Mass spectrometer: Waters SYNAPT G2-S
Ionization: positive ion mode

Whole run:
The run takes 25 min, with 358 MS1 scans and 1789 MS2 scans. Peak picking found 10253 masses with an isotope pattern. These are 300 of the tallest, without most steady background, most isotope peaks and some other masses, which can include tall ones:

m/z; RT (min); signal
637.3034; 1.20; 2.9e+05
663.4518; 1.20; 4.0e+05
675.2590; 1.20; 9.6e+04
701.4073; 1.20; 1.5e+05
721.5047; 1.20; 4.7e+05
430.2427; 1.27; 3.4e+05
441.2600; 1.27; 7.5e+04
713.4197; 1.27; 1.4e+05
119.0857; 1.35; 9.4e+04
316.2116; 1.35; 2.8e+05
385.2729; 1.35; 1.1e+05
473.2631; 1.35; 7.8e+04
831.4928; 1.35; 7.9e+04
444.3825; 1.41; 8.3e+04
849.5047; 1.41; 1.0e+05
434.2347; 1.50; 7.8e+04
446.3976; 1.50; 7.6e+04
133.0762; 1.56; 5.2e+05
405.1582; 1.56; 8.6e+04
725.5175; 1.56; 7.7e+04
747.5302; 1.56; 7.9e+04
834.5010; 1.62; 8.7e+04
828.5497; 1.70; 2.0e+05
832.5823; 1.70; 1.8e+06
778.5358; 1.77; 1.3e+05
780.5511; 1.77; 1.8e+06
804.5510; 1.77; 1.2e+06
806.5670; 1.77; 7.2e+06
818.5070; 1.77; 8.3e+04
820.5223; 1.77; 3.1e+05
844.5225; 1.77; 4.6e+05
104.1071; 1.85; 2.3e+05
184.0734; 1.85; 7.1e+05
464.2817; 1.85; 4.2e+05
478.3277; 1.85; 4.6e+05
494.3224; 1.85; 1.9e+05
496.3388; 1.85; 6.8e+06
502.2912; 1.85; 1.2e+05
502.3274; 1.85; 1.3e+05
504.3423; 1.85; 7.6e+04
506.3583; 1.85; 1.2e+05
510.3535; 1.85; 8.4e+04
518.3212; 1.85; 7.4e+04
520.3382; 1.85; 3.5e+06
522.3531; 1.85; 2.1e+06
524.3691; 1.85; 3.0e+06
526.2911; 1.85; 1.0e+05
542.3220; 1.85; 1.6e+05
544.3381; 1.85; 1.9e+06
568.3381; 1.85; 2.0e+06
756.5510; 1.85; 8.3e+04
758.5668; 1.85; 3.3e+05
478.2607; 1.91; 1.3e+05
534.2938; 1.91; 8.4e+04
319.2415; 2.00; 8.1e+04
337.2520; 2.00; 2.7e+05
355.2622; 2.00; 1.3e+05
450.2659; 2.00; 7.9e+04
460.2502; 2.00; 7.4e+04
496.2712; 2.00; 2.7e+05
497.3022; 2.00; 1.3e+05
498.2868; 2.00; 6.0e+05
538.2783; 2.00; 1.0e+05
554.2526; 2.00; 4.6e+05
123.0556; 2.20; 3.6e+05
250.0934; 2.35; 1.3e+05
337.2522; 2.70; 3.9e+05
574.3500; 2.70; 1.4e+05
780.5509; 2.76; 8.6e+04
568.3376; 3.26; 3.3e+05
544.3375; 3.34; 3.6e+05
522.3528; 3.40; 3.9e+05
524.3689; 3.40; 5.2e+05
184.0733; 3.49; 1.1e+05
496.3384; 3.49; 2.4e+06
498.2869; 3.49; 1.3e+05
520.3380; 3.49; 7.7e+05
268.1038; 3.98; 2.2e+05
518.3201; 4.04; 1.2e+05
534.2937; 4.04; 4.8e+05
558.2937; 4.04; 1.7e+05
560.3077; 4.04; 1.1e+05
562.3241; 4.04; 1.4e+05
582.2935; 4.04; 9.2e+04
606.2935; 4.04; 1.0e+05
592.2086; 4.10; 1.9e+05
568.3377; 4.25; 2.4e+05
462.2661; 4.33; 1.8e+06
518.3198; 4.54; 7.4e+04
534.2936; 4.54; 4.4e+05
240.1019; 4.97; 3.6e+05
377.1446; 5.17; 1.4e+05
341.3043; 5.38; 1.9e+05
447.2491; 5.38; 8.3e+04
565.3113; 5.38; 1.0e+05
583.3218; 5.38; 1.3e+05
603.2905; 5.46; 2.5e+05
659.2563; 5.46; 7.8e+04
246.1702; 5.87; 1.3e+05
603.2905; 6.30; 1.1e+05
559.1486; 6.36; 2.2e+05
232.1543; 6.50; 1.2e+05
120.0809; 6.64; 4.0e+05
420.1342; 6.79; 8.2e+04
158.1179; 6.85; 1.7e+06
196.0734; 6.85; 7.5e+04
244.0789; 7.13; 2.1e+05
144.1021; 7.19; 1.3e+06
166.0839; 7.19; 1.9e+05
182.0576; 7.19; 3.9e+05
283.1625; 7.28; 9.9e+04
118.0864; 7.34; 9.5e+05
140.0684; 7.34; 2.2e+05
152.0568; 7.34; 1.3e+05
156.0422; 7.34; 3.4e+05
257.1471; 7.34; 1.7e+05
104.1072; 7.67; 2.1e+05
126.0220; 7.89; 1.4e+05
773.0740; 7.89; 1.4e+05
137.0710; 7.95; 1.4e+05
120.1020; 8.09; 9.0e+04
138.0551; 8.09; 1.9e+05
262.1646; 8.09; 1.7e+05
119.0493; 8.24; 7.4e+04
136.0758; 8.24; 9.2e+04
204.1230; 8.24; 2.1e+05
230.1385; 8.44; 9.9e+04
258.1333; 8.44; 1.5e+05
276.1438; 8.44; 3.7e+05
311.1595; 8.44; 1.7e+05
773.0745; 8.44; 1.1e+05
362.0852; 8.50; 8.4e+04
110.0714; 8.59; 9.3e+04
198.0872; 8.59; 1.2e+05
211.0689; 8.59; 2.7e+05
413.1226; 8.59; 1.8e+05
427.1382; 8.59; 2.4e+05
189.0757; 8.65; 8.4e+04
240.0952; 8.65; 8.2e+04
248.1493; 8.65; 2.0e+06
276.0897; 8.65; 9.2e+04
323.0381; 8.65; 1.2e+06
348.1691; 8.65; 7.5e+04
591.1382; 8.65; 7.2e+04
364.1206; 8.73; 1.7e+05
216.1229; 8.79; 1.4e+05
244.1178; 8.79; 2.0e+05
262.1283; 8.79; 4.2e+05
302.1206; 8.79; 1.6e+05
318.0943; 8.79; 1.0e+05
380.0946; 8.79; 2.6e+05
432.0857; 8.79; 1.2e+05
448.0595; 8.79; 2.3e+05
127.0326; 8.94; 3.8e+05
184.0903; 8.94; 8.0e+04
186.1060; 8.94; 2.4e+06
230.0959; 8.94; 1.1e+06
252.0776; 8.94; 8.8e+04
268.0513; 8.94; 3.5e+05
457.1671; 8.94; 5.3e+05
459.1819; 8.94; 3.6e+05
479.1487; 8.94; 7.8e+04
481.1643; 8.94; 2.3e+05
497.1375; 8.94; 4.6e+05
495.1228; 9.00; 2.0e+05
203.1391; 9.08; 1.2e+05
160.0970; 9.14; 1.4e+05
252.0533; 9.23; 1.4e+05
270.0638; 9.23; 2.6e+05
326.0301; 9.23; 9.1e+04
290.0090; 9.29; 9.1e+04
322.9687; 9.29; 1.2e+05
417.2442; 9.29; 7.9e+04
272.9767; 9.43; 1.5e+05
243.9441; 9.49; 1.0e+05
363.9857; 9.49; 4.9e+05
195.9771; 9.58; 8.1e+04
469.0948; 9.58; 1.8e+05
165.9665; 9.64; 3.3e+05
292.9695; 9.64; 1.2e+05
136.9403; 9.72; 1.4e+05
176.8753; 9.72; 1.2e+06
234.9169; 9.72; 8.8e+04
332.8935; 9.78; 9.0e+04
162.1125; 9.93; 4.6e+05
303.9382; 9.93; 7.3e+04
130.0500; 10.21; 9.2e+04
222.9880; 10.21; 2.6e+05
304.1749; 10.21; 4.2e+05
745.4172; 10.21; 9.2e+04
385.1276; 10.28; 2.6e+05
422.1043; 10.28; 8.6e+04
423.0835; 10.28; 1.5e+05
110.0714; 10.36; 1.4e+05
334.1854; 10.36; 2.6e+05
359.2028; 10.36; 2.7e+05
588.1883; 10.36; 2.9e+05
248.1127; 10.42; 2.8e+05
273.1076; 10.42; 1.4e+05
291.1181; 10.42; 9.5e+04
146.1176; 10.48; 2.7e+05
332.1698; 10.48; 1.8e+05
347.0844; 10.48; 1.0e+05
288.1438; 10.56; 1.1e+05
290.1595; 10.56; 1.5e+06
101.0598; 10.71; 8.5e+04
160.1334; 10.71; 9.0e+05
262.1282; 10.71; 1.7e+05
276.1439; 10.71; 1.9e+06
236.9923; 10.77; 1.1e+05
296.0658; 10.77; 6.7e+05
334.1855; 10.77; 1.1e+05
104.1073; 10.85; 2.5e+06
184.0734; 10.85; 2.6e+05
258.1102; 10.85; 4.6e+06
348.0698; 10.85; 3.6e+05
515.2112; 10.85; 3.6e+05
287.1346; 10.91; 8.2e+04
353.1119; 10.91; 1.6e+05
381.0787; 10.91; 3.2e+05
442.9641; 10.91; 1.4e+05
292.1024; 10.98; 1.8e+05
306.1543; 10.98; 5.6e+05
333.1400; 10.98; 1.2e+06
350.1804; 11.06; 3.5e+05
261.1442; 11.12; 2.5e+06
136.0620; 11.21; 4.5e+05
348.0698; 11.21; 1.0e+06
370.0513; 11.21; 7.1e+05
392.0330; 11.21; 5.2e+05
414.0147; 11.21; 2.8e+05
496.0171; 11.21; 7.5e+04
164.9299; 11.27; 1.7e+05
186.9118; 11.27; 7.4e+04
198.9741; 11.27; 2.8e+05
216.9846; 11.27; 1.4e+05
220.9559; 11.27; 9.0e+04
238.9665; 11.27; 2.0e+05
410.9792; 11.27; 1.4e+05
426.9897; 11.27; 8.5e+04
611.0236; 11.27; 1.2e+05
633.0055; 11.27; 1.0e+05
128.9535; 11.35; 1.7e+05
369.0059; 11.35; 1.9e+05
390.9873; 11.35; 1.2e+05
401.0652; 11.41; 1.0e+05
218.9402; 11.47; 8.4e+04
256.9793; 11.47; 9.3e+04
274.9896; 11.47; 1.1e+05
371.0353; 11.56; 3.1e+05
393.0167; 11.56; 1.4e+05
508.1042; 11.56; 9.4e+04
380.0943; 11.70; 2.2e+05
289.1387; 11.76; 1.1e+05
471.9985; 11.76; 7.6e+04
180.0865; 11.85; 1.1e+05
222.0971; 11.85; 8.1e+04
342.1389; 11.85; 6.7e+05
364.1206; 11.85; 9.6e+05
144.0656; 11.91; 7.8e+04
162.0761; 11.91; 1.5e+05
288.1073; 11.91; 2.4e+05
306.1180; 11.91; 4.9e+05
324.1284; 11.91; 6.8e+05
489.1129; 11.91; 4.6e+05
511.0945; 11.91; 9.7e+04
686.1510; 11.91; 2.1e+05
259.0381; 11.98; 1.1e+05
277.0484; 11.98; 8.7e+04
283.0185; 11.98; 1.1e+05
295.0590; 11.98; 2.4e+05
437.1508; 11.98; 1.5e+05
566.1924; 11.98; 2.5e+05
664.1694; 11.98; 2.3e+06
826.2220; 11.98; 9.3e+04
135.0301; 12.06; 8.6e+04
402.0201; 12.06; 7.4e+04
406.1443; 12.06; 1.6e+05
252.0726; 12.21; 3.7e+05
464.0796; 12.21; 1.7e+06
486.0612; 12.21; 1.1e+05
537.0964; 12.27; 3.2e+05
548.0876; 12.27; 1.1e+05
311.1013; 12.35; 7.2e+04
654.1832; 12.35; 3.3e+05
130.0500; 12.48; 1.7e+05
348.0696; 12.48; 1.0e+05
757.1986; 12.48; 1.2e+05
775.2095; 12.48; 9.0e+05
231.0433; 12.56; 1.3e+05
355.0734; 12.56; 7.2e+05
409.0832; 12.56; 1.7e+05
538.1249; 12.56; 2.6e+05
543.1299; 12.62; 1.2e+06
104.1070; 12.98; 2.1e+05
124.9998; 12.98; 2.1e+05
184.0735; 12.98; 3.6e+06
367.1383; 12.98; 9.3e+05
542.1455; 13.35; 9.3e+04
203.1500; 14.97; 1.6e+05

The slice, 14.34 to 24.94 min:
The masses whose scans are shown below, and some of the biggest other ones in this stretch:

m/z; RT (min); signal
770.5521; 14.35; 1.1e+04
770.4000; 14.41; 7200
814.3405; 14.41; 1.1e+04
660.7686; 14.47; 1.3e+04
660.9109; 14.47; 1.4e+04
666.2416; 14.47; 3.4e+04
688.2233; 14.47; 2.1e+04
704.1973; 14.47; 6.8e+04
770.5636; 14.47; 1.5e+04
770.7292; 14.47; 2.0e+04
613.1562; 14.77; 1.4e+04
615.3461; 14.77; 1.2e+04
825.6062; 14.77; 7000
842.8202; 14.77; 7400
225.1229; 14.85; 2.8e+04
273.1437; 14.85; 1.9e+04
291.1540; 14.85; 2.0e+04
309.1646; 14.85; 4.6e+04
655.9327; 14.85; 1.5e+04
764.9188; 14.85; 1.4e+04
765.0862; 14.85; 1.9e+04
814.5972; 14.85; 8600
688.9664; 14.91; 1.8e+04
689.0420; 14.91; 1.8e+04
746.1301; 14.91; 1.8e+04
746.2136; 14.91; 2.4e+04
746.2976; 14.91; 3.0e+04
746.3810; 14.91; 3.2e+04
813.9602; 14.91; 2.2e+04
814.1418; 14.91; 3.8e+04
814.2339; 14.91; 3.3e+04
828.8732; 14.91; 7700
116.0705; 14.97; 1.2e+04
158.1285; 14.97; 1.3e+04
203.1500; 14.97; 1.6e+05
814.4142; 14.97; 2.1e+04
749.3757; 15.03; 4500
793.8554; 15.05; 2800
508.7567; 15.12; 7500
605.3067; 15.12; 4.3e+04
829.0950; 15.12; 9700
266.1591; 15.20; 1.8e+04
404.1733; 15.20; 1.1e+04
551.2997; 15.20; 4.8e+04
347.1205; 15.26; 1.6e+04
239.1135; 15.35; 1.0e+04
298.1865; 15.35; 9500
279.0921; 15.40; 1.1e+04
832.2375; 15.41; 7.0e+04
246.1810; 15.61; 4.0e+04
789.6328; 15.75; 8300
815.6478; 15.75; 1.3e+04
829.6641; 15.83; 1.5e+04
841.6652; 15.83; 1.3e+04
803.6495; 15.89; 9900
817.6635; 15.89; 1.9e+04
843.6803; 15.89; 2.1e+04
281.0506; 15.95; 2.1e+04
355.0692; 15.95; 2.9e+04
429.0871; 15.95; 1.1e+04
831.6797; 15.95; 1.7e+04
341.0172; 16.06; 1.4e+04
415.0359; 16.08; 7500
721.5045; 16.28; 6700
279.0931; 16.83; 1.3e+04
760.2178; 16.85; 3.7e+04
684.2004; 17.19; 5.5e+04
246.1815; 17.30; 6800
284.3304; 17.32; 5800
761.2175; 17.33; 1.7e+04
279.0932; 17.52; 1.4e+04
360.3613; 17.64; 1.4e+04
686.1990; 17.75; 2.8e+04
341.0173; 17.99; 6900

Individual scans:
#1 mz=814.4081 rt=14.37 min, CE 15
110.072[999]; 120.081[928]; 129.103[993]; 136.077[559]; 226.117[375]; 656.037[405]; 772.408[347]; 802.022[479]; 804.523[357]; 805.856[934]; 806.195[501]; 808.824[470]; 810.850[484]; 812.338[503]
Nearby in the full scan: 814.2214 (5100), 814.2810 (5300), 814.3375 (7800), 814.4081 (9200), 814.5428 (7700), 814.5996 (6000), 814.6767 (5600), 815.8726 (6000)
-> Low-mass fragments fit 120.081 C8H10N+. No confident formula. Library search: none. The spectrum may be mixed.

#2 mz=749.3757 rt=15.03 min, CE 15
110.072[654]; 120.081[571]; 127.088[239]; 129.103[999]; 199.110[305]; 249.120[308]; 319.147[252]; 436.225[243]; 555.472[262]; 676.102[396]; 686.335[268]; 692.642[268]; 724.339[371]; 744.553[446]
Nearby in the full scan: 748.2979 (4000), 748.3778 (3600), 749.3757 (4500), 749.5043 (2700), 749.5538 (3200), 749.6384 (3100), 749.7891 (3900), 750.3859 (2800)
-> Low-mass fragments fit 129.103 C6H13N2O+, 120.081 C8H10N+. No confident formula. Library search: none. The spectrum may be mixed.

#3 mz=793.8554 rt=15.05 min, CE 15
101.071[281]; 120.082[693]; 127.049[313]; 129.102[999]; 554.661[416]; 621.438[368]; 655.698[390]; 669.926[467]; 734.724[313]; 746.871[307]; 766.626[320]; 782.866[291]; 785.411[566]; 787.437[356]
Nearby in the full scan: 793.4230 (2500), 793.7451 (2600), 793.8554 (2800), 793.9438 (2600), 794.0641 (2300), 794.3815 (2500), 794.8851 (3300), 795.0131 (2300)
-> Low-mass fragments fit 127.049 C5H7N2O2+, 101.071 C4H9N2O+. No confident formula. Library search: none. The spectrum may be mixed.

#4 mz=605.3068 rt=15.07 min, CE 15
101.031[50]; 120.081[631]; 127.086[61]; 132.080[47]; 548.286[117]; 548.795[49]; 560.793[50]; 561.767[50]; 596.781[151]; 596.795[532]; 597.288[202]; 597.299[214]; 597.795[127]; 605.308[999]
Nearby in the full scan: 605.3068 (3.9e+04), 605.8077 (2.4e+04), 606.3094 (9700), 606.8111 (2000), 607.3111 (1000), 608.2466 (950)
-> Low-mass fragments fit 120.081 C8H10N+. No confident formula. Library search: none.

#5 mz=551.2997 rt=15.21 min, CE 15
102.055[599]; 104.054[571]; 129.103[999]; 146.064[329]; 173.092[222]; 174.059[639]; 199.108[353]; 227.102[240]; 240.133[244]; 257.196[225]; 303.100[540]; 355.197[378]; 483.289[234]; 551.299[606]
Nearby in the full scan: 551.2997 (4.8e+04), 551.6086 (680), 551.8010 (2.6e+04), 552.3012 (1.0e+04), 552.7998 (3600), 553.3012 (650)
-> Likely multiply charged ion. Another ion of the same compound would help confirm this. Estimated probability 0.90.

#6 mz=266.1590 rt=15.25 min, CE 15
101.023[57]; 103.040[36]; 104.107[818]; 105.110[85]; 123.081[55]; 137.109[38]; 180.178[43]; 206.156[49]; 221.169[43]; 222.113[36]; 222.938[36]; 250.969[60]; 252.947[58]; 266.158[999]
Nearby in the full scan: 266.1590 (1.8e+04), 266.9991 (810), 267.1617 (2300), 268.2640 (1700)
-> Mass differences fit C6H10O5 to 104.107. Low-mass fragments fit 123.081 C8H11O+, 104.107 C5H14NO+. Candidate ion formulas, none certain: C11H24NO6+, score 0.44. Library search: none.

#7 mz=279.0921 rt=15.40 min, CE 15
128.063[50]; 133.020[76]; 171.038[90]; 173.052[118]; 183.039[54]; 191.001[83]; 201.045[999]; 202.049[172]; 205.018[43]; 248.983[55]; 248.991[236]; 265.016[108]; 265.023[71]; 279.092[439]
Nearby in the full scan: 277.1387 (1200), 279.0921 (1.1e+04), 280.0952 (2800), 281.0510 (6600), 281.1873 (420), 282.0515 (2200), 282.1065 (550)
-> Composition C18H16OP+; not identified further. This scan alone may not settle the call.

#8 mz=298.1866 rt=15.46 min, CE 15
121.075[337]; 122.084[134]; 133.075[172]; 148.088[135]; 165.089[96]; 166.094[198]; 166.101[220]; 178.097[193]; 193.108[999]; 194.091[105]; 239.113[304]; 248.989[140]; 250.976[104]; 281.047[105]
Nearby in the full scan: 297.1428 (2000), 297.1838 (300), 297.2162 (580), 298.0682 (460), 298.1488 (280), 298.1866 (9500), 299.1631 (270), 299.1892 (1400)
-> Mass differences fit C3H9N to 239.113. Low-mass fragments fit 133.075 C8H9N2+. No confident formula. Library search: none.

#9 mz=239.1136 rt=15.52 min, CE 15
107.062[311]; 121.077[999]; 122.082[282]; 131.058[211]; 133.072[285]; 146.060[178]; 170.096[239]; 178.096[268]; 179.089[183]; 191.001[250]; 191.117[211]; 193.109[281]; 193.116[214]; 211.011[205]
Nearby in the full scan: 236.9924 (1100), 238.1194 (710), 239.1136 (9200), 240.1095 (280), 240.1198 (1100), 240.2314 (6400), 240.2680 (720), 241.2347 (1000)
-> Mass differences fit CH2O2 to 193.109. Low-mass fragments fit 170.096 C12H12N+. No confident formula. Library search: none.

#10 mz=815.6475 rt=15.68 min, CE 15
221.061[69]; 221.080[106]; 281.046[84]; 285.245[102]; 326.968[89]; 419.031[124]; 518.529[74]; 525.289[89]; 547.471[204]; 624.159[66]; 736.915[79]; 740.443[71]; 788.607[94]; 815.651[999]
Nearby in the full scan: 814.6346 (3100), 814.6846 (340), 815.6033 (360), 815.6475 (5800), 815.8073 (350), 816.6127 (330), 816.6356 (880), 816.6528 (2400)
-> Best ion formula, uncertain: C49H92KO6+. Another ion of the same compound would help confirm this.

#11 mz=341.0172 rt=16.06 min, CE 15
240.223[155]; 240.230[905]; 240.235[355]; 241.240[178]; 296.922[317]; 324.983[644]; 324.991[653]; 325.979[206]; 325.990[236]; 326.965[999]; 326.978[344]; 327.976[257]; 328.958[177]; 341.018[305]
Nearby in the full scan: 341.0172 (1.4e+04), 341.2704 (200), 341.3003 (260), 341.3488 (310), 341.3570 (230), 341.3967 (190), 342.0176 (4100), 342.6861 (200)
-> Likely inorganic or metal-containing ion. This scan alone may not settle the call. Estimated probability 0.78.

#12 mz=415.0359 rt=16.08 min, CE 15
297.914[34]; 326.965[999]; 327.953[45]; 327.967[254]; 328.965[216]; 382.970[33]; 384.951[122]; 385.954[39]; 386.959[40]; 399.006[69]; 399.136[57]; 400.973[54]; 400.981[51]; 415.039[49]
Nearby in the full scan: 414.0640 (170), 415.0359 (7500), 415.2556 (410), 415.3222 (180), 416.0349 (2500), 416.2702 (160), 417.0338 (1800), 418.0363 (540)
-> Likely inorganic or metal-containing ion. This scan alone may not settle the call. Estimated probability 0.78.

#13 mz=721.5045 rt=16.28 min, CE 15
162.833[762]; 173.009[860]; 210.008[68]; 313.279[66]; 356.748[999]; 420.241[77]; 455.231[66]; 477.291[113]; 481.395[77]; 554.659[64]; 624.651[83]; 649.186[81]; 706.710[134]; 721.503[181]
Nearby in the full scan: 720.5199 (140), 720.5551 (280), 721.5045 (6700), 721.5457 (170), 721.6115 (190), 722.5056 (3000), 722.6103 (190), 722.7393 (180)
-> Low-mass fragments fit 173.009 C6H5O6+. No confident formula. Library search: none.

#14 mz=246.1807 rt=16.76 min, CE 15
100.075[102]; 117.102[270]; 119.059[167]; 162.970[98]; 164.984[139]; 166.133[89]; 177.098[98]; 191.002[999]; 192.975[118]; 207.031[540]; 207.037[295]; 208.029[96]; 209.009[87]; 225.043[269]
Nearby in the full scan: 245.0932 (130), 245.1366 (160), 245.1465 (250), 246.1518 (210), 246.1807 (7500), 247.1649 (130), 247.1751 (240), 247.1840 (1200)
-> Low-mass fragments fit 117.102 C5H13N2O+. No confident formula. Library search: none.

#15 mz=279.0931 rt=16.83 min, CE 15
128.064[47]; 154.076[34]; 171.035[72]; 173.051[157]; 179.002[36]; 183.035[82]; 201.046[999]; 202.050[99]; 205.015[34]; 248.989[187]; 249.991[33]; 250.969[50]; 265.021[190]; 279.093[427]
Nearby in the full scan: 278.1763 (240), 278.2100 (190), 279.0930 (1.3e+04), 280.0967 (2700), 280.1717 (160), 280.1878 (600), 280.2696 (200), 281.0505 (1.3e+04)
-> Tentatively Triphenylphosphine oxide, O=P(c1ccccc1)(c1ccccc1)c1ccccc1 (C18H15OP, [M+H]+). Estimated probability 0.70. Class: Benzene and substituted derivatives. This scan alone may not settle the call.
Peaks:
  201.046 C12H10OP+ (C6H6 lost)
  279.093 C18H16OP+ (precursor)
Structure candidates for C18H15OP [M+H]+, most likely first:
  70% Triphenylphosphine oxide, O=P(c1ccccc1)(c1ccccc1)c1ccccc1
  30% other

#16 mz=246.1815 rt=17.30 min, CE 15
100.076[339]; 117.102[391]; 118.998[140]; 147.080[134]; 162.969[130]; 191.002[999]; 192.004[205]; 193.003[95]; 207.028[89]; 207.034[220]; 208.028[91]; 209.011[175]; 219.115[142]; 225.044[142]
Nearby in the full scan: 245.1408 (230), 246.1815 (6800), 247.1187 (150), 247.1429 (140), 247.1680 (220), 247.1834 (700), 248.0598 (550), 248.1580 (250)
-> Low-mass fragments fit 117.102 C5H13N2O+, 100.076 C5H10NO+. No confident formula. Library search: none.

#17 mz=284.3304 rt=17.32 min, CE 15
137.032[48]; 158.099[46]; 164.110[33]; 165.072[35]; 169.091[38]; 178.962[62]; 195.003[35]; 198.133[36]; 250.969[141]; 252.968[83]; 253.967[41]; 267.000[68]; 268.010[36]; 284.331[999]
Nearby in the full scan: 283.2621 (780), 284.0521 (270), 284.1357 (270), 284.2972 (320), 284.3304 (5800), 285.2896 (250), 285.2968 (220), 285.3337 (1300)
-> Best ion formula, uncertain: C19H42N+.

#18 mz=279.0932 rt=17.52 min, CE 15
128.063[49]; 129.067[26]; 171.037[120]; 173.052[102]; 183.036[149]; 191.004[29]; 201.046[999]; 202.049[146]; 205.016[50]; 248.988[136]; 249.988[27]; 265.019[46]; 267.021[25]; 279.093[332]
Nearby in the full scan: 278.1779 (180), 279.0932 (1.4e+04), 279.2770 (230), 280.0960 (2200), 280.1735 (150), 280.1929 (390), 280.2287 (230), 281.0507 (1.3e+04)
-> Tentatively Triphenylphosphine oxide, O=P(c1ccccc1)(c1ccccc1)c1ccccc1 (C18H15OP, [M+H]+). Estimated probability 0.54. Class: Benzene and substituted derivatives. This scan alone may not settle the call.
Peaks:
  201.046 C12H10OP+ (C6H6 lost)
  279.093 C18H16OP+ (precursor)
Structure candidates for C18H15OP [M+H]+, most likely first:
  54% Triphenylphosphine oxide, O=P(c1ccccc1)(c1ccccc1)c1ccccc1
  46% other

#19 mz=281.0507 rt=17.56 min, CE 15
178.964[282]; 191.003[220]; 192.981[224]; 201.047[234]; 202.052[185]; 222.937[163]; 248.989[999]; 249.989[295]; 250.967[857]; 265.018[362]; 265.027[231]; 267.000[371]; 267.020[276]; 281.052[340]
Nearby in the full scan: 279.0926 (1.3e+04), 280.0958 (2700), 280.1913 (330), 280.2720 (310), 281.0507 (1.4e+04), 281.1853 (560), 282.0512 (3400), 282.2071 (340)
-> No confident formula. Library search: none.

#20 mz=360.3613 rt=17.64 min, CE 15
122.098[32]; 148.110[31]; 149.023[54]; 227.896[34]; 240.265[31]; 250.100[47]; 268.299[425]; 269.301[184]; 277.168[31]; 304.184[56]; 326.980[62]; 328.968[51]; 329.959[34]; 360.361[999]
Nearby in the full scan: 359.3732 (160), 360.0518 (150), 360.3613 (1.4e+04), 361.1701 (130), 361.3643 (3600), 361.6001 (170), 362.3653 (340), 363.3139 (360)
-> [M]+ of C25H46N; a weak lead is Cetalkonium, CCCCCCCCCCCCCCCC[N+](C)(C)Cc1ccccc1 or something close to it.

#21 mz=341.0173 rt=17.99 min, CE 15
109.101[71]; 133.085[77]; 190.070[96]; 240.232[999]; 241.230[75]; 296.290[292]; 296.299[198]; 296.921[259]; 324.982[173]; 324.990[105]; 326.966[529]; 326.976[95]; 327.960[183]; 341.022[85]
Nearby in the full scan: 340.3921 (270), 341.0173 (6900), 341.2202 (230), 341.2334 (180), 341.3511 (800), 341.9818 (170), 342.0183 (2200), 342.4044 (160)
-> Low-mass fragments fit 109.101 C8H13+. No confident formula. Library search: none.

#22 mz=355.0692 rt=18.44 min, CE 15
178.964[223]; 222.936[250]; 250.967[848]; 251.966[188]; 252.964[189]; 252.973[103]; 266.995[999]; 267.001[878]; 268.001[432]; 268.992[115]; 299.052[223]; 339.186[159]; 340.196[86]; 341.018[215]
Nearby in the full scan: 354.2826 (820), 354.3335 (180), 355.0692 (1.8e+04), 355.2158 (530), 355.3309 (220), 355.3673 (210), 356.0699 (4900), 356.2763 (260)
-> No confident formula. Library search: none.

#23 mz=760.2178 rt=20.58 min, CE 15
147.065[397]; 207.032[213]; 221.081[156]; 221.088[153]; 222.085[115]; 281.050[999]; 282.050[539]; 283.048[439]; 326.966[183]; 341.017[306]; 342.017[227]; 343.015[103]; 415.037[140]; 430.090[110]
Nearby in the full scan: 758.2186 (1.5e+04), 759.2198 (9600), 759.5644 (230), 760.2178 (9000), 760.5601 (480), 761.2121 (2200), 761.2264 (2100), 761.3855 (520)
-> Likely siloxane background ion. Estimated probability 0.95.

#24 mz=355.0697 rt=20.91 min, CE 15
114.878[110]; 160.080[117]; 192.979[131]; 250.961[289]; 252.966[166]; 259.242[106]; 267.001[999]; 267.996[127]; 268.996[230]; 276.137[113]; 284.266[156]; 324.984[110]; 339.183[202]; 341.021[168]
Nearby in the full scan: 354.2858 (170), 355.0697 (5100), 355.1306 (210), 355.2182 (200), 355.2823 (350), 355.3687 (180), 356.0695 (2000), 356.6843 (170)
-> No confident formula. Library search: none.

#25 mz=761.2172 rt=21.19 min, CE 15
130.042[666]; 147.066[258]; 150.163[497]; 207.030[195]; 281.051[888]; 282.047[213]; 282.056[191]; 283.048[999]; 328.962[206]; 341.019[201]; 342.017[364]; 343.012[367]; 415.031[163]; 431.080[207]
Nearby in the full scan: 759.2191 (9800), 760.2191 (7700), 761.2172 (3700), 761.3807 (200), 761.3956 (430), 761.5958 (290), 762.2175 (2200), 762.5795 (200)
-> Likely siloxane background ion. This scan alone may not settle the call. Estimated probability 0.93. The spectrum may be mixed.

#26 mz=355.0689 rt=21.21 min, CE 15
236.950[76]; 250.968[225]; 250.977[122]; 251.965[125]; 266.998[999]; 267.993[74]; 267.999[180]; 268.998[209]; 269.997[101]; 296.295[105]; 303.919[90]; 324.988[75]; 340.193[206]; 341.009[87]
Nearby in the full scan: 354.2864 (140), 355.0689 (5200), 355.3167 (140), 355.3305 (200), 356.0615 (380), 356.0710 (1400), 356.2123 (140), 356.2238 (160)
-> No confident formula. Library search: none.

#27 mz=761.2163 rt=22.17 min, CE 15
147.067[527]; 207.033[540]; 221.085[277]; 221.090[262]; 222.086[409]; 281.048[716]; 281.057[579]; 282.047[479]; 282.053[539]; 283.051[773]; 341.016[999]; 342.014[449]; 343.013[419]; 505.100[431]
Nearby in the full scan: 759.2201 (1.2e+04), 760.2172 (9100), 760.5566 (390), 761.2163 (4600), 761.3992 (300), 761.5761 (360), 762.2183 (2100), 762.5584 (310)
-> Likely siloxane background ion. This scan alone may not settle the call. Estimated probability 0.93. The spectrum may be mixed.

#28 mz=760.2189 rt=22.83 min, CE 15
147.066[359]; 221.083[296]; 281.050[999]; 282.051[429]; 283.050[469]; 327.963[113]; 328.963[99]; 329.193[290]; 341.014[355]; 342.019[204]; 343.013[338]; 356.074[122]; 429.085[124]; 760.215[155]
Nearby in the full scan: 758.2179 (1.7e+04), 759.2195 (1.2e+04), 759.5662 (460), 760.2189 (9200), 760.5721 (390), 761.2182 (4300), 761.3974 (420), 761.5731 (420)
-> Likely siloxane background ion. Estimated probability 0.95.

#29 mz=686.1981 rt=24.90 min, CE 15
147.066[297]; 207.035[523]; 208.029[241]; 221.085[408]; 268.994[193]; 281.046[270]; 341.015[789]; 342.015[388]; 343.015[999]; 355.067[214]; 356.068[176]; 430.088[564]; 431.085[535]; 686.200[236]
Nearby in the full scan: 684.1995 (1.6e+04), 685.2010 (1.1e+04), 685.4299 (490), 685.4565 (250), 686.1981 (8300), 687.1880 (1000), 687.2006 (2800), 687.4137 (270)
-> Candidate ion formulas, none certain: C38H33NNaO10+, score 0.16. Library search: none.

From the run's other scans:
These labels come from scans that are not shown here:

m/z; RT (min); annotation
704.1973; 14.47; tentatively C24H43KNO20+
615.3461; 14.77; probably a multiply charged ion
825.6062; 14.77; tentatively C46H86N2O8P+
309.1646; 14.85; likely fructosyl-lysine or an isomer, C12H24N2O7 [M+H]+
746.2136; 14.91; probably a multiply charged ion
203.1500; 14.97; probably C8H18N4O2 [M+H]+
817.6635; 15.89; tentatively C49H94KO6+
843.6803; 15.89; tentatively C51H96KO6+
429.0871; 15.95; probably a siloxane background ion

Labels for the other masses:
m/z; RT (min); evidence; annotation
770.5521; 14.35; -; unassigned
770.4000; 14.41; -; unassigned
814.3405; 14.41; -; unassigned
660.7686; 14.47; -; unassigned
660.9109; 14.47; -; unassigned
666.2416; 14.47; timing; probably [M+H]+ of the molecule that gives 704.1973 (tentatively C24H43NO20)
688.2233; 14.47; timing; probably [M+Na]+ of the molecule that gives 704.1973 (tentatively C24H43NO20)
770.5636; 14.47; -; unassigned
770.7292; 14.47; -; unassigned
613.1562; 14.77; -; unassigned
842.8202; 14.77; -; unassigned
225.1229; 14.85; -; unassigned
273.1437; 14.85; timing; probably [M+H-2H2O]+ of the molecule that gives 309.1646 (likely fructosyl-lysine or an isomer)
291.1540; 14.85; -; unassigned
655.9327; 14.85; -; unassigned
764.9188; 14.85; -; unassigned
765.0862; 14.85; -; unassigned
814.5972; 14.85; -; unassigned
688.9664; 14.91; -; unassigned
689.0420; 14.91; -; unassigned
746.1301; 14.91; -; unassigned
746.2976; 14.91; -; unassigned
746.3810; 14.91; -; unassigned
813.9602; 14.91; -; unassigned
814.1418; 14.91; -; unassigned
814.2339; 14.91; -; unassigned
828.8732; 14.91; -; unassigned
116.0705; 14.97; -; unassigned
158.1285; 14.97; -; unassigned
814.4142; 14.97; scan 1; unassigned
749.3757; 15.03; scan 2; unassigned
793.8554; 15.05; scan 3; unassigned
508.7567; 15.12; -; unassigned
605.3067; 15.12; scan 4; unassigned
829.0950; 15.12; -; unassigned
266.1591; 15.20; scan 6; unassigned
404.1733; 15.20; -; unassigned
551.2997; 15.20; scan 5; probably a multiply charged ion
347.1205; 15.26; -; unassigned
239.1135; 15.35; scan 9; unassigned
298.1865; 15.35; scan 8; unassigned
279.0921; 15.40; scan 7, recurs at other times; probably C18H16OP+ (perhaps background, or a peak's tail)
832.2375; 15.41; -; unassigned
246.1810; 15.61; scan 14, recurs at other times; unassigned (perhaps background, or a peak's tail)
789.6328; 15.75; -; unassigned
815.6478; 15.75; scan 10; tentatively C49H92KO6+
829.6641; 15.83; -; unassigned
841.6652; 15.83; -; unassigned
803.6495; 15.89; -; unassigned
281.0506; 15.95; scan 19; unassigned
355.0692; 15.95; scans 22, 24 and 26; unassigned
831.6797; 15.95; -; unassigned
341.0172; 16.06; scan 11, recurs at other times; probably an inorganic or metal-containing ion (perhaps background, or a peak's tail)
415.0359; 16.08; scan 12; probably an inorganic or metal-containing ion
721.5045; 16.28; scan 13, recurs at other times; unassigned (perhaps background, or a peak's tail)
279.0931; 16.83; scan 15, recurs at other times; tentatively Triphenylphosphine oxide, C18H15OP [M+H]+, usually a lab contaminant (perhaps background, or a peak's tail)
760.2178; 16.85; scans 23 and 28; probably a siloxane background ion
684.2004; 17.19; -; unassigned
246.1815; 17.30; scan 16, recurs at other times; unassigned (perhaps background, or a peak's tail)
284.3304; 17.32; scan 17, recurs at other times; tentatively C19H42N+ (perhaps background, or a peak's tail)
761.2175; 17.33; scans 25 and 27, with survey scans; probably an isotope peak of 760.2178
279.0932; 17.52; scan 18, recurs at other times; tentatively Triphenylphosphine oxide, C18H15OP [M+H]+, usually a lab contaminant (perhaps background, or a peak's tail)
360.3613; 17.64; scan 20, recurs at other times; tentatively Cetalkonium or an isomer, C25H46N [M]+, usually a lab contaminant (perhaps background, or a peak's tail)
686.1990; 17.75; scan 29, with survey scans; probably an isotope peak of 684.2004
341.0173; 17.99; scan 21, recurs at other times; unassigned (perhaps background, or a peak's tail)

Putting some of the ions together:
- At 14.47 min, 3 masses probably come from one molecule, C24H43NO20: 704.1973 [M+K]+, 666.2416 [M+H]+ and 688.2233 [M+Na]+.
- At 14.85 min, 2 masses probably come from one molecule, likely fructosyl-lysine or an isomer (C12H24N2O7): 309.1646 [M+H]+ and 273.1437 [M+H-2H2O]+.